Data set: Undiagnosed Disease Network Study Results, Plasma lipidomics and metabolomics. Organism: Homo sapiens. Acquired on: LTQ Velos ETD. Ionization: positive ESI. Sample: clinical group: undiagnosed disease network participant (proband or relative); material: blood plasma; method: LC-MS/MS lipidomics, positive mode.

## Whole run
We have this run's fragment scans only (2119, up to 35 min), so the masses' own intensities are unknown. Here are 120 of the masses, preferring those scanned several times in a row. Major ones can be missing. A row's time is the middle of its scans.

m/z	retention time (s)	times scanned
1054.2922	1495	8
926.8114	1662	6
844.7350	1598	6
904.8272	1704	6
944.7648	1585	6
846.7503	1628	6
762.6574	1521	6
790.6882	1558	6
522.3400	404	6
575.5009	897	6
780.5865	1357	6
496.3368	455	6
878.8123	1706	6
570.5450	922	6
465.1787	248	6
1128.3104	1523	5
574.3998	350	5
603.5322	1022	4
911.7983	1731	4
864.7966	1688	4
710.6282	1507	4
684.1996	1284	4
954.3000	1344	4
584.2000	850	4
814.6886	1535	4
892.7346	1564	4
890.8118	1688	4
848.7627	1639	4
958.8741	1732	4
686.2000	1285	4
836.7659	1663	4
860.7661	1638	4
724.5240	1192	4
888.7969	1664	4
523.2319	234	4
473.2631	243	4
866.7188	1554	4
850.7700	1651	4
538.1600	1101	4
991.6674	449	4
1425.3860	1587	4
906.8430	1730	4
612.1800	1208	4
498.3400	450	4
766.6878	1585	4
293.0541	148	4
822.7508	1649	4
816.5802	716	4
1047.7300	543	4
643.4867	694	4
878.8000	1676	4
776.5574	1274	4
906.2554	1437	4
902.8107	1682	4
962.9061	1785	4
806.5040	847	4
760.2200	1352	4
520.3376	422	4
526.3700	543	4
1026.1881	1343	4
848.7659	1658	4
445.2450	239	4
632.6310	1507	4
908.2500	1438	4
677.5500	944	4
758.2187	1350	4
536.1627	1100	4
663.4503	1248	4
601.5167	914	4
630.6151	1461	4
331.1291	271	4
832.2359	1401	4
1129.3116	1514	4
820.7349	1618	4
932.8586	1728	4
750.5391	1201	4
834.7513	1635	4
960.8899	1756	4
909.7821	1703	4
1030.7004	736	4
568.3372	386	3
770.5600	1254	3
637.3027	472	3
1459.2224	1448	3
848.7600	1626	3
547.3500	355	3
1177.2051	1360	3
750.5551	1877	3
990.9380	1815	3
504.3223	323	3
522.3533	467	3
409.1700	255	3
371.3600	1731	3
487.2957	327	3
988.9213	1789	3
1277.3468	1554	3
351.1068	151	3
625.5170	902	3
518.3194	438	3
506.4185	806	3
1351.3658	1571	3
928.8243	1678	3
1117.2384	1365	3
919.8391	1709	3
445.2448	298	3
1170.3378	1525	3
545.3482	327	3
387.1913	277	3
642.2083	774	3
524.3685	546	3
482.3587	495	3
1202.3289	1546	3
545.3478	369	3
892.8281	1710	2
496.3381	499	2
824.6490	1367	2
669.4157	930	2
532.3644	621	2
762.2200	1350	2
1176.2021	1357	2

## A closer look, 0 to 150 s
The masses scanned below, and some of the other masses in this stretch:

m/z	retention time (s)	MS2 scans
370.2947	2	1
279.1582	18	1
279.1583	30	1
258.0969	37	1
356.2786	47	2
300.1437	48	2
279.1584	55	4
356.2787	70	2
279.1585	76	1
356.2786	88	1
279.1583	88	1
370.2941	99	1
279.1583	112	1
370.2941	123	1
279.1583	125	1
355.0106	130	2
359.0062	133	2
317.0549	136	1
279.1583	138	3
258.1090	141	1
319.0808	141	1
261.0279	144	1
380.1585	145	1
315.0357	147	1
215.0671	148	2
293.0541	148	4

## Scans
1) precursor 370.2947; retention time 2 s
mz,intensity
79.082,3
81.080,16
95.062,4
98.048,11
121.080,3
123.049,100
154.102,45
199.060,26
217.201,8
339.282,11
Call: Best ion formula, uncertain: C21H40NO4+. A better scan would help confirm this. Some main peaks are unassigned, so the spectrum may be mixed.

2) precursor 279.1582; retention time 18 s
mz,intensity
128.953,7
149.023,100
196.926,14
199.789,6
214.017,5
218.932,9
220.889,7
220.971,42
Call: Ion C16H23O4+, likely [M+H]+ of C16H22O4; structure open. A better scan would help confirm this.
Peak formulas, by exact mass:
m/z 149.023 C8H5O3+
Candidates for C16H22O4 [M+H]+, with the chance of each:
0.22 Diisobutyl phthalate, CC(C)COC(=O)c1ccccc1C(=O)OCC(C)C
0.03 Octyl hydrogen phthalate, CCCCCCCCOC(=O)c1ccccc1C(=O)O
0.75 none of these

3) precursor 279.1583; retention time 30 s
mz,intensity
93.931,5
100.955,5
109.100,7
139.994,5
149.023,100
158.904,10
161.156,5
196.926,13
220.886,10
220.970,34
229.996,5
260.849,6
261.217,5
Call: Ion C16H23O4+, likely [M+H]+ of C16H22O4; structure open. A better scan would help confirm this.
Peak formulas, by exact mass:
m/z 109.100 C8H13+
m/z 149.023 C8H5O3+
Candidates for C16H22O4 [M+H]+, with the chance of each:
0.25 Dibutyl phthalate, CCCCOC(=O)c1ccccc1C(=O)OCCCC
0.07 Diisobutyl phthalate, CC(C)COC(=O)c1ccccc1C(=O)OCC(C)C
0.05 Octyl hydrogen phthalate, CCCCCCCCOC(=O)c1ccccc1C(=O)O
0.63 none of these

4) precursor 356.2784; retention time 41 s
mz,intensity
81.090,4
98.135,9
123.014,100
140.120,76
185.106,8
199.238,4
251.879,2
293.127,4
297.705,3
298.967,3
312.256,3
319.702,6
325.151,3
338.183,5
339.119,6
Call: Best ion formula, uncertain: C20H38NO4+. A better scan would help confirm this.

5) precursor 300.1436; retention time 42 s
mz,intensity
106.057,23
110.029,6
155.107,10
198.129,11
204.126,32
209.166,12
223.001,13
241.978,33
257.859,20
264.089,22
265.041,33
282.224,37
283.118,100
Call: Mass differences fit NH3 to 283.118. Low-mass fragments fit 155.107 C9H15O2+. Formula: undetermined. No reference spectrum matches.

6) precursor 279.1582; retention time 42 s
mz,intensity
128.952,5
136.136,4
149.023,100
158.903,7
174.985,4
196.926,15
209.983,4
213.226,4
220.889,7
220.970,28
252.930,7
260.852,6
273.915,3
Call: Ion C16H23O4+, likely [M+H]+ of C16H22O4; structure open. A better scan would help confirm this.
Peak formulas, by exact mass:
m/z 149.023 C8H5O3+
Candidates for C16H22O4 [M+H]+, with the chance of each:
0.22 Dibutyl phthalate, CCCCOC(=O)c1ccccc1C(=O)OCCCC
0.06 Diisobutyl phthalate, CC(C)COC(=O)c1ccccc1C(=O)OCC(C)C
0.05 Octyl hydrogen phthalate, CCCCCCCCOC(=O)c1ccccc1C(=O)O
0.67 none of these

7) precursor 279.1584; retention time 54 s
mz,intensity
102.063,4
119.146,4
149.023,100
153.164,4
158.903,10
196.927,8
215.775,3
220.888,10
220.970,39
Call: Ion C16H23O4+, likely [M+H]+ of C16H22O4; structure open. Likely class: Benzene and substituted derivatives. A better scan would help confirm this.
Peak formulas, by exact mass:
m/z 149.023 C8H5O3+

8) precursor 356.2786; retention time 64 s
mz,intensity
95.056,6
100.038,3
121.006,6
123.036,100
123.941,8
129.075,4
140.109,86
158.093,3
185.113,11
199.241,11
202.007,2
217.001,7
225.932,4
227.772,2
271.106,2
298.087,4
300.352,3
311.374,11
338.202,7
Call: Best ion formula, uncertain: C20H38NO4+. A better scan would help confirm this. Some main peaks are unassigned, so the spectrum may be mixed.

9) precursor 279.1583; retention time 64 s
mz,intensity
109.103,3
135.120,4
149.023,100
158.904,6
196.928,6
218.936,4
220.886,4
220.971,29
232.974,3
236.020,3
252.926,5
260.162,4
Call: Ion C16H23O4+, likely [M+H]+ of C16H22O4; structure open. A better scan would help confirm this.
Peak formulas, by exact mass:
m/z 149.023 C8H5O3+

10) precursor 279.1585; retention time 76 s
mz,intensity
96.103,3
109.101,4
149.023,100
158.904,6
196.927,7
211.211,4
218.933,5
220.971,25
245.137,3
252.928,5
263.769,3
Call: Ion C16H23O4+, likely [M+H]+ of C16H22O4; structure open.
Peak formulas, by exact mass:
m/z 109.101 C8H13+
m/z 149.023 C8H5O3+

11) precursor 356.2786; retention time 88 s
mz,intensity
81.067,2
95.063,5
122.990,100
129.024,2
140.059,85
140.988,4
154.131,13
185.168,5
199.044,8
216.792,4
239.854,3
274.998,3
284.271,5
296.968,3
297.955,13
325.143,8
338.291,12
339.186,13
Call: Best ion formula, uncertain: C20H38NO4+. A better scan would help confirm this. Some main peaks are unassigned, so the spectrum may be mixed.

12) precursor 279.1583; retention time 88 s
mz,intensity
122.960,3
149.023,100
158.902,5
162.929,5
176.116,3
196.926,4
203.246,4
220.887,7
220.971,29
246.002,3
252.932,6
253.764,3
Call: Ion C16H23O4+, likely [M+H]+ of C16H22O4; structure open. A better scan would help confirm this.
Peak formulas, by exact mass:
m/z 149.023 C8H5O3+
Candidates for C16H22O4 [M+H]+, with the chance of each:
0.22 Octyl hydrogen phthalate, CCCCCCCCOC(=O)c1ccccc1C(=O)O
0.06 Dibutyl phthalate, CCCCOC(=O)c1ccccc1C(=O)OCCCC
0.06 Diisobutyl phthalate, CC(C)COC(=O)c1ccccc1C(=O)OCC(C)C
0.66 none of these

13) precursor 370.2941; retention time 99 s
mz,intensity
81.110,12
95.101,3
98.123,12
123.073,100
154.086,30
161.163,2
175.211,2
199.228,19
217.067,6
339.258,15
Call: Best ion formula, uncertain: C21H40NO4+. A better scan would help confirm this.

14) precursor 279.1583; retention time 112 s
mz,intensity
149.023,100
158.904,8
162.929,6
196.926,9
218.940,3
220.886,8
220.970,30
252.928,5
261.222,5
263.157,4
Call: Ion C16H23O4+, likely [M+H]+ of C16H22O4; structure open. A better scan would help confirm this.
Peak formulas, by exact mass:
m/z 149.023 C8H5O3+
Candidates for C16H22O4 [M+H]+, with the chance of each:
0.22 Dibutyl phthalate, CCCCOC(=O)c1ccccc1C(=O)OCCCC
0.06 Diisobutyl phthalate, CC(C)COC(=O)c1ccccc1C(=O)OCC(C)C
0.05 Octyl hydrogen phthalate, CCCCCCCCOC(=O)c1ccccc1C(=O)O
0.67 none of these

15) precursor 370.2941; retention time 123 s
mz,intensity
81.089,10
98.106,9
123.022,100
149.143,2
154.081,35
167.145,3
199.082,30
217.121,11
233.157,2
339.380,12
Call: Best ion formula, uncertain: C21H40NO4+. A better scan would help confirm this.

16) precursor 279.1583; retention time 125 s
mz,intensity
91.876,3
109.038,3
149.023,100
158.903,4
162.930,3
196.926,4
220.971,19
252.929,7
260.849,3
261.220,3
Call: Ion C16H23O4+, likely [M+H]+ of C16H22O4; structure open.
Peak formulas, by exact mass:
m/z 149.023 C8H5O3+

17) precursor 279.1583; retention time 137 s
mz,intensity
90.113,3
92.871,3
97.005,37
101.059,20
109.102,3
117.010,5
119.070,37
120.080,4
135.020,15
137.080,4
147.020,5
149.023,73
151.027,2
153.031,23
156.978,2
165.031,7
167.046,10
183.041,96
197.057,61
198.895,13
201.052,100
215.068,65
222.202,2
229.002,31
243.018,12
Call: Best ion formula, uncertain: C16H23O4+. A better scan would help confirm this. Some main peaks are unassigned, so the spectrum may be mixed.

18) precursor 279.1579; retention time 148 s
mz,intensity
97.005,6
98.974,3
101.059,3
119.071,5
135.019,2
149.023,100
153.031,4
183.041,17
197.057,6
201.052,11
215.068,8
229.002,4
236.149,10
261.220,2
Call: Ion C16H23O4+, likely [M+H]+ of C16H22O4; structure open.
Peak formulas, by exact mass:
m/z 119.071 C5H11O3+
m/z 149.023 C8H5O3+
Candidates for C16H22O4 [M+H]+, with the chance of each:
0.09 Octyl hydrogen phthalate, CCCCCCCCOC(=O)c1ccccc1C(=O)O
0.05 Diisobutyl phthalate, CC(C)COC(=O)c1ccccc1C(=O)OCC(C)C
0.05 Dibutyl phthalate, CCCCOC(=O)c1ccccc1C(=O)OCCCC
0.81 none of these

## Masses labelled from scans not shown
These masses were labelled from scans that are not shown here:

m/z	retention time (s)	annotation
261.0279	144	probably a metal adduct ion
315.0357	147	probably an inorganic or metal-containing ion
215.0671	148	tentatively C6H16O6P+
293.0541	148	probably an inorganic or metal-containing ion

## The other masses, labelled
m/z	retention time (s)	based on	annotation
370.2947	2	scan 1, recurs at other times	tentatively C21H40NO4+ (the spectrum may be mixed) (perhaps background, or a peak's tail)
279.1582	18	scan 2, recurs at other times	probably C16H22O4 [M+H]+ (perhaps background, or a peak's tail)
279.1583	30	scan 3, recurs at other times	probably C16H22O4 [M+H]+ (perhaps background, or a peak's tail)
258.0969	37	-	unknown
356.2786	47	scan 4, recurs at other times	tentatively C20H38NO4+ (perhaps background, or a peak's tail)
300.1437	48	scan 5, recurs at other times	unknown (perhaps background, or a peak's tail)
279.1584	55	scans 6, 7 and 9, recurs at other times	probably C16H22O4 [M+H]+ (perhaps background, or a peak's tail)
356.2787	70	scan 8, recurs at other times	tentatively C20H38NO4+ (the spectrum may be mixed) (perhaps background, or a peak's tail)
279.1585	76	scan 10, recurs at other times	probably C16H22O4 [M+H]+ (perhaps background, or a peak's tail)
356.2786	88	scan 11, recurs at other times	tentatively C20H38NO4+ (the spectrum may be mixed) (perhaps background, or a peak's tail)
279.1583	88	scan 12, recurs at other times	probably C16H22O4 [M+H]+ (perhaps background, or a peak's tail)
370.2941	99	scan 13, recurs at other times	tentatively C21H40NO4+ (perhaps background, or a peak's tail)
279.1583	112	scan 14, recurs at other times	probably C16H22O4 [M+H]+ (perhaps background, or a peak's tail)
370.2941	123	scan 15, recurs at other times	tentatively C21H40NO4+ (perhaps background, or a peak's tail)
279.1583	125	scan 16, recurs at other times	probably C16H22O4 [M+H]+ (perhaps background, or a peak's tail)
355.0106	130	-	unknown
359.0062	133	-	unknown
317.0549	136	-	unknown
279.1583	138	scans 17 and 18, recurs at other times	probably C16H22O4 [M+H]+ (perhaps background, or a peak's tail)
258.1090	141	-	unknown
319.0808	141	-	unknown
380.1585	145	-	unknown